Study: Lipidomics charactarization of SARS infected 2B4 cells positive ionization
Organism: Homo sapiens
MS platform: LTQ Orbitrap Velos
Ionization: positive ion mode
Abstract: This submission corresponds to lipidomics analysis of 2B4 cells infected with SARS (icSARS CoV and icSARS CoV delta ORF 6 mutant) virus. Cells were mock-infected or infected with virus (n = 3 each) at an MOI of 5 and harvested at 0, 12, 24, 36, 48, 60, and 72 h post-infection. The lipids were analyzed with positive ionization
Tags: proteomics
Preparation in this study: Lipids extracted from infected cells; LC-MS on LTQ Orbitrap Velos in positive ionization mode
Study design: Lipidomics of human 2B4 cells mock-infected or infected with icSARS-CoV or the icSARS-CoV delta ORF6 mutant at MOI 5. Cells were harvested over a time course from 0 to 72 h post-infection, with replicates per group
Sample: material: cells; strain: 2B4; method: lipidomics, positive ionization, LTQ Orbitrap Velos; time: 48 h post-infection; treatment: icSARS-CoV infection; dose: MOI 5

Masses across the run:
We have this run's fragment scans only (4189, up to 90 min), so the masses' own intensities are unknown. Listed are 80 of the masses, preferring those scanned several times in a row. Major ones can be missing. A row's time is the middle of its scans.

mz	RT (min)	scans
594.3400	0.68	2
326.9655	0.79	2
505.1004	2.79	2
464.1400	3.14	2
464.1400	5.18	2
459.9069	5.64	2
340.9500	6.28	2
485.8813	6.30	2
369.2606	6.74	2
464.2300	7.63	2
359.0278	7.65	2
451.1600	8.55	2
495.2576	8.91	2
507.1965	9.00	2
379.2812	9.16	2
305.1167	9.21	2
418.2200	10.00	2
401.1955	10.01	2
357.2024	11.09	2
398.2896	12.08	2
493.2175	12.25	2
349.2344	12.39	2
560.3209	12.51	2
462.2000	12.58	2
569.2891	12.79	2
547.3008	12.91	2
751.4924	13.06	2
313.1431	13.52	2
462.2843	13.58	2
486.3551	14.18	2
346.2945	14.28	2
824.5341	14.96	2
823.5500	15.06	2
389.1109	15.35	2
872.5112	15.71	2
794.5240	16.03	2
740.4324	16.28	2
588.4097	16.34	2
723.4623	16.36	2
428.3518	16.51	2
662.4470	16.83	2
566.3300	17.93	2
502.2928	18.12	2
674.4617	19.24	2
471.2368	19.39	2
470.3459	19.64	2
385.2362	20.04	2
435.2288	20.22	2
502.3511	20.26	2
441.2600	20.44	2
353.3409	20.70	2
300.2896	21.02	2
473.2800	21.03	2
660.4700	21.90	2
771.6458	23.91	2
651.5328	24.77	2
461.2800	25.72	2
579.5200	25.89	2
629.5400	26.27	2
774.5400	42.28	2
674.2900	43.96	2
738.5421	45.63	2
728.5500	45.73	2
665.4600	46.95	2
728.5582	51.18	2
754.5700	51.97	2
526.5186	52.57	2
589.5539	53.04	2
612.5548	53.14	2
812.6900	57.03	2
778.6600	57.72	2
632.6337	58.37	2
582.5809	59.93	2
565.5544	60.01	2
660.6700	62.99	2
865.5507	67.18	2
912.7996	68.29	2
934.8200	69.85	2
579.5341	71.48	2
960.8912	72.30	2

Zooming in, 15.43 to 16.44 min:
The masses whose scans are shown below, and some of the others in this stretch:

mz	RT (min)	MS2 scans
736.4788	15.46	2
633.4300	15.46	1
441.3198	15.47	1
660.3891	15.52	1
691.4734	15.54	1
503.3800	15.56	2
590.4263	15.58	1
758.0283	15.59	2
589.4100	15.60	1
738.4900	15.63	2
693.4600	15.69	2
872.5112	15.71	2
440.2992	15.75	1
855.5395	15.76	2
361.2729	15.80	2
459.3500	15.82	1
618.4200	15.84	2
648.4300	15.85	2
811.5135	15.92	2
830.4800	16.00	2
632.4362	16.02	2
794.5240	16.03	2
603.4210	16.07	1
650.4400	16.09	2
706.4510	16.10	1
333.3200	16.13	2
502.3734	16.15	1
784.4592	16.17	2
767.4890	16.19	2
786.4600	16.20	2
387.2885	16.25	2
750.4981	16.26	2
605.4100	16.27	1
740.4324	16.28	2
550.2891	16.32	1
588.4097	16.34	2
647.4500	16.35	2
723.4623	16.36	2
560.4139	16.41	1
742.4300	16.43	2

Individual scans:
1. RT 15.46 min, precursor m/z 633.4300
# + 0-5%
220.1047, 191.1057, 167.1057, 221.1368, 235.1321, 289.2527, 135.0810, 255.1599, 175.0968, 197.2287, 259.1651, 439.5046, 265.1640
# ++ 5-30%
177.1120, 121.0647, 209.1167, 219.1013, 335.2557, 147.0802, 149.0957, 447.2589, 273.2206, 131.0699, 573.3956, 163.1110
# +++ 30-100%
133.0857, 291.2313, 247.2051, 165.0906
Best ion formula, uncertain: C32H61N2O10+.
Assigned peaks: m/z 447.2589 C22H39O9+; m/z 291.2313 C19H31O2+; m/z 273.2206 C19H29O+; m/z 247.2051 C17H27O+; m/z 219.1013 C13H15O3+; m/z 209.1167 C12H17O3+; m/z 191.1057 C12H15O2+; m/z 177.1120 C8H17O4+; m/z 165.0906 C10H13O2+; m/z 163.1110 C11H15O+; m/z 149.0957 C10H13O+; m/z 147.0802 C10H11O+; m/z 133.0857 C6H13O3+; m/z 131.0699 C6H11O3+; m/z 121.0647 C8H9O+
Chance of each structure for C32H57NO10 [M+NH4]+: CCCCCCCCCc1ccc(OCCOCCOCCOCCOCCOCCOCCOCCOC(N)=O)cc1 (in silico): 0.18; something else: 0.82

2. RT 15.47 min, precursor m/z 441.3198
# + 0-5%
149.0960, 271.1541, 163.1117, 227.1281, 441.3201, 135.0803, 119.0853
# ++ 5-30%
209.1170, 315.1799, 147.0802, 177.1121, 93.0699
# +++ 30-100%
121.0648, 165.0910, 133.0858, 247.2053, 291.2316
Likely formula C25H44O6 ([M+H]+, ion C25H45O6+).
Assigned peaks: m/z 441.3201 C25H45O6+ precursor; m/z 315.1799 C16H27O6+; m/z 291.2316 C19H31O2+; m/z 271.1541 C14H23O5+; m/z 247.2053 C17H27O+; m/z 227.1281 C12H19O4+; m/z 209.1170 C12H17O3+; m/z 165.0910 C10H13O2+; m/z 163.1117 C11H15O+; m/z 149.0960 C10H13O+; m/z 147.0802 C10H11O+; m/z 121.0648 C8H9O+; m/z 93.0699 C7H9+
Chance of each structure for C25H44O6 [M+H]+: CCCCCCC(C)(C)c1ccc(OCCOCCOCCOCCOCCO)cc1: 0.23; CCCCCCCCCc1ccc(OCCOCCOCCOCCOCCO)cc1: 0.22; something else: 0.55

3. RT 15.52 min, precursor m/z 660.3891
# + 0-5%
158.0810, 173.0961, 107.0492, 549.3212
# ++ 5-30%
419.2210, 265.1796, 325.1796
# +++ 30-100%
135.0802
Likely formula C40H50O7 ([M+NH4]+, ion C40H54NO7+). Class: Benzene and substituted derivatives.
Assigned peaks: m/z 419.2210 C27H31O4+; m/z 325.1796 C21H25O3+; m/z 265.1796 C16H25O3+; m/z 158.0810 C7H12NO3+; m/z 135.0802 C9H11O+
Chance of each structure for C40H50O7 [M+NH4]+: CCCCOCC(O)COc1ccc(C(C)(C)c2ccc(OCC(O)COc3ccc(C(C)(C)c4ccc(O)cc4)cc3)cc2)cc1 (in silico): 0.17; CC(C)COCC(O)COc1ccc(C(C)(C)c2ccc(OCC(O)COc3ccc(C(C)(C)c4ccc(O)cc4)cc3)cc2)cc1 (in silico): 0.03; something else: 0.80

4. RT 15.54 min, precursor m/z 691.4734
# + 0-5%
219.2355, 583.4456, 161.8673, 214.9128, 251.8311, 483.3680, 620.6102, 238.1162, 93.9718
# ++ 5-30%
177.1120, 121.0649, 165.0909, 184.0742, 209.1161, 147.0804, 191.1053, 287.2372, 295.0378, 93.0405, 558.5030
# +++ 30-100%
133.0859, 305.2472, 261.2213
Fragments with one fitting formula: 133.0859 C6H13O3+, 121.0649 C8H9O+. Possible markers: 133.0859 (polyethylene glycol unit). Formula: undetermined. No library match.

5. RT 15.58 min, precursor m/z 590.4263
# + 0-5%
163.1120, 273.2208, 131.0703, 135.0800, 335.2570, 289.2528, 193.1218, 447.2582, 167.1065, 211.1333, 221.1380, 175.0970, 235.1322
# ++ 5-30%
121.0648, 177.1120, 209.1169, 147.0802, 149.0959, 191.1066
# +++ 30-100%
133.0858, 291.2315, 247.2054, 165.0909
[M+NH4]+ of C31H56O9; a weak lead is CCCCCCCCCc1ccc(OCCOCCOCCOCCOCCOCCOCCOCCO)cc1 or something close to it.
Assigned peaks: m/z 291.2315 C19H31O2+; m/z 273.2208 C19H29O+; m/z 247.2054 C17H27O+; m/z 209.1169 C12H17O3+; m/z 191.1066 C12H15O2+; m/z 165.0909 C10H13O2+; m/z 163.1120 C11H15O+; m/z 149.0959 C10H13O+; m/z 147.0802 C10H11O+; m/z 131.0703 C6H11O3+; m/z 121.0648 C8H9O+
Chance of each structure for C31H56O9 [M+NH4]+: CCCCCCCCCc1ccc(OCCOCCOCCOCCOCCOCCOCCOCCO)cc1: 0.26; CCCCCCC(C)(C)c1ccc(OCCOCCOCCOCCOCCOCCOCCOCCO)cc1: 0.06; CCC(C)CCC(CC)c1ccc(OCCOCCOCCOCCOCCOCCOCCOCCO)cc1: 0.04; CCCCC(CCCC)c1ccc(OCCOCCOCCOCCOCCOCCOCCOCCO)cc1: 0.04; CCCCCC(C)(CC)c1ccc(OCCOCCOCCOCCOCCOCCOCCOCCO)cc1: 0.03; something else: 0.57

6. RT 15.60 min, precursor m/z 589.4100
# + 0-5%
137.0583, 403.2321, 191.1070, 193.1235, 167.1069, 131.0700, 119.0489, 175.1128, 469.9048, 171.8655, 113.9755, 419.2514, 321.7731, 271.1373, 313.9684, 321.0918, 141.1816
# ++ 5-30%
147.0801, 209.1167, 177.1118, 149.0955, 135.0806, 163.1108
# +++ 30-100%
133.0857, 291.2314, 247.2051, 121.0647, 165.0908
Formula candidates: C35H57O7+, score 0.82. Top candidate: [M+H]+ of C35H56O7. If C35H57O7+: assigned product ions: 291.2314 C19H31O2+, 247.2051 C17H27O+, 209.1167 C12H17O3+, 165.0908 C10H13O2+, 163.1108 C11H15O+, 149.0955 C10H13O+, 147.0801 C10H11O+, 135.0806 C9H11O+, 121.0647 C8H9O+. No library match.

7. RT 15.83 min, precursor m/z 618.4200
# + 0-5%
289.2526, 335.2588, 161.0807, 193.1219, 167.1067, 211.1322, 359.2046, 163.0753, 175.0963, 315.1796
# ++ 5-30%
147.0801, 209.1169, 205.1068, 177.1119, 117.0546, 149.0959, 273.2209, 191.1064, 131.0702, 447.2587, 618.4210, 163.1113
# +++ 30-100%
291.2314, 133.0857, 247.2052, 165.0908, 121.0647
Likely formula C32H56O10 ([M+NH4]+, ion C32H60NO10+). Class: Benzene and substituted derivatives.
Assigned peaks: m/z 618.4210 C32H60NO10+ precursor; m/z 447.2587 C22H39O9+; m/z 335.2588 C21H35O3+; m/z 291.2314 C19H31O2+; m/z 289.2526 C20H33O+; m/z 273.2209 C19H29O+; m/z 247.2052 C17H27O+; m/z 209.1169 C12H17O3+; m/z 205.1068 C9H17O5+; m/z 191.1064 C12H15O2+; m/z 177.1119 C8H17O4+; m/z 165.0908 C10H13O2+; m/z 163.1113 C11H15O+; m/z 161.0807 C7H13O4+; m/z 149.0959 C10H13O+; m/z 147.0801 C10H11O+; m/z 133.0857 C6H13O3+; m/z 131.0702 C6H11O3+; m/z 121.0647 C8H9O+; m/z 117.0546 C5H9O3+
Chance of each structure for C32H56O10 [M+NH4]+: CCCCCCCCCc1ccc(OCCOCCOCCOCCOCCOCCOCCOCCC(=O)O)cc1: 0.48; CCCCCCCCCc1ccc(OCCOCCOCCOCCOCCOCCOCCOCC(=O)OC)cc1: 0.06; something else: 0.46

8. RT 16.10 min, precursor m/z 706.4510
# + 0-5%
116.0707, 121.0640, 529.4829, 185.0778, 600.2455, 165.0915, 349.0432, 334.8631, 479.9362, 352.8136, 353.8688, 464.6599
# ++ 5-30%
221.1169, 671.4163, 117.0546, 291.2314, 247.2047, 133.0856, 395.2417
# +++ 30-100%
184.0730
Mass differences fit H2O + NH3 to 671.4163. Fragments with one fitting formula: 117.0546 C5H9O3+. Formula candidates: C39H64NO10+, score 0.47. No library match.

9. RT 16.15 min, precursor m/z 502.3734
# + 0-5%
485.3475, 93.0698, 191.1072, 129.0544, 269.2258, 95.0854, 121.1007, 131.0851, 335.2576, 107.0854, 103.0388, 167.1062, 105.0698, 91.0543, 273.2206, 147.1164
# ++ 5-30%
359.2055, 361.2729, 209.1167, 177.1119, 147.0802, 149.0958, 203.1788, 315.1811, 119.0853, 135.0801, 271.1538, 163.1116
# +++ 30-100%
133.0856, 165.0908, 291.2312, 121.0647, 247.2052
[M+NH4]+ of C27H48O7; a weak lead is CCCCCCCCCc1ccc(OCCOCCOCCOCCOCCOCCO)cc1 or something close to it. Class: Benzene and substituted derivatives.
Assigned peaks: m/z 485.3475 C27H49O7+ (loss of NH3); m/z 359.2055 C18H31O7+; m/z 315.1811 C16H27O6+; m/z 271.1538 C14H23O5+; m/z 247.2052 C17H27O+; m/z 209.1167 C12H17O3+; m/z 203.1788 C15H23+; m/z 165.0908 C10H13O2+; m/z 163.1116 C11H15O+; m/z 149.0958 C10H13O+; m/z 147.0802 C10H11O+; m/z 135.0801 C9H11O+; m/z 121.0647 C8H9O+; m/z 119.0853 C9H11+
Chance of each structure for C27H48O7 [M+NH4]+: CCCCCCCCCc1ccc(OCCOCCOCCOCCOCCOCCO)cc1: 0.37; CCCCCCC(C)(C)c1ccc(OCCOCCOCCOCCOCCOCCO)cc1: 0.29; CCC(C)CCC(CC)c1ccc(OCCOCCOCCOCCOCCOCCO)cc1: 0.04; something else: 0.30

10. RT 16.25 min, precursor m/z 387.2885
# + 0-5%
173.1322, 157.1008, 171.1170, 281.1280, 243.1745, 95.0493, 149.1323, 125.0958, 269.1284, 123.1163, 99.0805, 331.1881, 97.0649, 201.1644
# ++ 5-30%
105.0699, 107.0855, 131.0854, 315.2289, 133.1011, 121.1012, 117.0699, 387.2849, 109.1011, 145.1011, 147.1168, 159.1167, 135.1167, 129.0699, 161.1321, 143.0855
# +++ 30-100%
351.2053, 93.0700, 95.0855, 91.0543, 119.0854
Composition C25H39O3+; not identified further.
Assigned peaks: m/z 387.2849 C25H39O3+ precursor; m/z 173.1322 C13H17+; m/z 161.1321 C12H17+; m/z 159.1167 C12H15+; m/z 157.1008 C12H13+; m/z 147.1168 C11H15+; m/z 145.1011 C11H13+; m/z 143.0855 C11H11+; m/z 135.1167 C10H15+; m/z 133.1011 C10H13+; m/z 131.0854 C10H11+; m/z 129.0699 C10H9+; m/z 121.1012 C9H13+; m/z 119.0854 C9H11+; m/z 117.0699 C9H9+; m/z 109.1011 C8H13+; m/z 107.0855 C8H11+; m/z 105.0699 C8H9+; m/z 95.0855 C7H11+; m/z 93.0700 C7H9+; m/z 91.0543 C7H7+

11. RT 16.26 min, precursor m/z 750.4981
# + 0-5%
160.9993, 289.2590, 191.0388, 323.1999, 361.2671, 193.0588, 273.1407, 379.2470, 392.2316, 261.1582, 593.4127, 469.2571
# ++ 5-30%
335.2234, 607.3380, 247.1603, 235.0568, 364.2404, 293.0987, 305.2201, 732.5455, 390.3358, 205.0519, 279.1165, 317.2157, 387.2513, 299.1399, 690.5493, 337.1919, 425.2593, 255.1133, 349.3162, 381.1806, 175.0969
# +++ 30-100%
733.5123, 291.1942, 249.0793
Composition C38H72NO13+; not identified further. This scan alone may not settle the call.

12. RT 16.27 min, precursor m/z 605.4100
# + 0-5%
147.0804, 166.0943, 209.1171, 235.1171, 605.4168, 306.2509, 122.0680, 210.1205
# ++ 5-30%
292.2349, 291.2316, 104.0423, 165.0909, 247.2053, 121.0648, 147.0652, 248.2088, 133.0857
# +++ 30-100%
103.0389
Fragments with one fitting formula: 121.0648 C8H9O+, 103.0389 C4H7O3+. Formula: undetermined. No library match.

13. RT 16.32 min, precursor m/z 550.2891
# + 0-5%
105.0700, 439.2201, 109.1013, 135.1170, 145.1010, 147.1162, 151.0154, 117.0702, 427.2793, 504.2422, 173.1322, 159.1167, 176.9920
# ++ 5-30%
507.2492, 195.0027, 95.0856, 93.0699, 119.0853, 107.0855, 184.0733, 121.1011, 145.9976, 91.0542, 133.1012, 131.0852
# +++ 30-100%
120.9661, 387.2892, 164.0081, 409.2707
Composition C27H46NNaO7P+; not identified further. Class: Glycerophospholipids.
Assigned peaks: m/z 507.2492 C25H41NaO7P+ (loss of C2H5N); m/z 439.2201 C21H37NaO6P+; m/z 409.2707 C25H38NaO3+; m/z 387.2892 C25H39O3+; m/z 195.0027 C3H9NaO6P+; m/z 164.0081 C2H8NNaO4P+; m/z 145.9976 C2H6NNaO3P+; m/z 133.1012 C10H13+; m/z 131.0852 C10H11+; m/z 121.1011 C9H13+; m/z 119.0853 C9H11+; m/z 107.0855 C8H11+; m/z 105.0700 C8H9+; m/z 95.0856 C7H11+; m/z 93.0699 C7H9+; m/z 91.0542 C7H7+

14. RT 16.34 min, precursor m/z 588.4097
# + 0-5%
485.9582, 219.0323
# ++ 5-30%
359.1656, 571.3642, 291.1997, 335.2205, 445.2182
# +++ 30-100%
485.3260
Likely formula C31H54O9 ([M+NH4]+, ion C31H58NO9+). This scan alone may not settle the call.
Assigned peaks: m/z 485.3260 C30H45O5+
Chance of each structure for C31H54O9 [M+NH4]+: CCCCCCCCCc1ccc(OCCOCCOCCOCCOCCOCCOCCC(=O)OC)cc1: 0.34; CCCCCCCCCc1ccc(OCCOCCOCCOCCOCCOCCOCCCC(=O)O)cc1: 0.11; something else: 0.55

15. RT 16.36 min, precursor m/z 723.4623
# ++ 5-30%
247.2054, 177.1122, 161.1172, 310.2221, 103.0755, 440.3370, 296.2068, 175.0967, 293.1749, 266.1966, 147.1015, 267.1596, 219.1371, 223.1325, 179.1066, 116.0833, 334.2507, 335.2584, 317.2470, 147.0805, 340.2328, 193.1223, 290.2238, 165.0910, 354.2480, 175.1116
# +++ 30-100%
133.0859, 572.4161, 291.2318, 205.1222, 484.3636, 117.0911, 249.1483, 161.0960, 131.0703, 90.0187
Fragments with one fitting formula: 161.1172 C8H17O3+, 147.1015 C7H15O3+, 133.0859 C6H13O3+, 131.0703 C6H11O3+, 117.0911 C6H13O2+, 103.0755 C5H11O2+. Possible markers: 133.0859 (polyethylene glycol unit). Formula candidates: C35H67N2O13+, score 0.12. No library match.

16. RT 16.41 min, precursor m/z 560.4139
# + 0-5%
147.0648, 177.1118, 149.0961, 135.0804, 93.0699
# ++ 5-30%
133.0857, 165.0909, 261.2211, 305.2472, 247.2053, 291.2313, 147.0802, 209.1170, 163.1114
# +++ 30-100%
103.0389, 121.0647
Best ion formula, uncertain: C30H58NO8+.
Assigned peaks: m/z 305.2472 C20H33O2+; m/z 291.2313 C19H31O2+; m/z 261.2211 C18H29O+; m/z 247.2053 C17H27O+; m/z 209.1170 C12H17O3+; m/z 165.0909 C10H13O2+; m/z 163.1114 C11H15O+; m/z 147.0802 C10H11O+; m/z 121.0647 C8H9O+; m/z 103.0389 C4H7O3+
Chance of each structure for C30H54O8 [M+NH4]+: CCCCCCCCCCc1ccc(OCCOCCOCCOCCOCCOCCOCCO)cc1 (in silico): 0.07; CCCCCCCC(C)(C)c1ccc(OCCOCCOCCOCCOCCOCCOCCO)cc1 (in silico): 0.03; something else: 0.90

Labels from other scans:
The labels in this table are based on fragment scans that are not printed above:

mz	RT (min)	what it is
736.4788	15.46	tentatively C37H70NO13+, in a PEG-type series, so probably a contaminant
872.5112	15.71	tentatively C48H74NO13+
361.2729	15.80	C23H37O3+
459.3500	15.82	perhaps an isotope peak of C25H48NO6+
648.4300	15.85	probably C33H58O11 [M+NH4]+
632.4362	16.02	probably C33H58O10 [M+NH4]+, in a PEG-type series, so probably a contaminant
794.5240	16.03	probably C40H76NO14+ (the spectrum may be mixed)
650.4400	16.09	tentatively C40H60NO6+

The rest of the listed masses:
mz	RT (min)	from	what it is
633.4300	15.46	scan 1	tentatively C32H61N2O10+
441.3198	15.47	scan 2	probably C25H44O6 [M+H]+
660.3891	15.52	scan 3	probably C40H50O7 [M+NH4]+
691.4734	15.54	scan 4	unlabelled
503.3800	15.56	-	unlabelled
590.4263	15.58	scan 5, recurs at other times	tentatively CCCCCCCCCc1ccc(OCCOCCOCCOCCOCCOCCOCCOCCO)cc1 or an isomer, C31H56O9 [M+NH4]+, usually a lab contaminant (perhaps background, or a peak's tail)
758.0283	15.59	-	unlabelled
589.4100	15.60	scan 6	unlabelled
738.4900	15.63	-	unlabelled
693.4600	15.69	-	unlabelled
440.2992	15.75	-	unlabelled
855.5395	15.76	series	probably a PEG-type polymer or detergent, in a series with steps of C2H4O
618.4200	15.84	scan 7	probably C32H56O10 [M+NH4]+
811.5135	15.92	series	probably a PEG-type polymer or detergent, in a series with steps of C2H4O
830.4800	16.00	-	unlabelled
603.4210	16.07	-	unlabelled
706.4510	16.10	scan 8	unlabelled
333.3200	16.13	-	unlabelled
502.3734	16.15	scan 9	tentatively CCCCCCCCCc1ccc(OCCOCCOCCOCCOCCOCCO)cc1 or an isomer, C27H48O7 [M+NH4]+, usually a lab contaminant
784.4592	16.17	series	probably a PEG-type polymer or detergent, in a series with steps of C2H4O
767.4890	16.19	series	probably a PEG-type polymer or detergent, in a series with steps of C2H4O
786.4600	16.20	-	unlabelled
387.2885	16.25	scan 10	C25H39O3+
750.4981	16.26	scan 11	probably C38H72NO13+
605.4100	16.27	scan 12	unlabelled
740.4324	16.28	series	probably a PEG-type polymer or detergent, in a series with steps of C2H4O
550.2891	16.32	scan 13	C27H46NNaO7P+
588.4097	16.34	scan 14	probably C31H54O9 [M+NH4]+, in a PEG-type series, so probably a contaminant
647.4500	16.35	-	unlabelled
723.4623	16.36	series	probably a PEG-type polymer or detergent, in a series with steps of C2H4O
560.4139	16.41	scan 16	tentatively C30H58NO8+
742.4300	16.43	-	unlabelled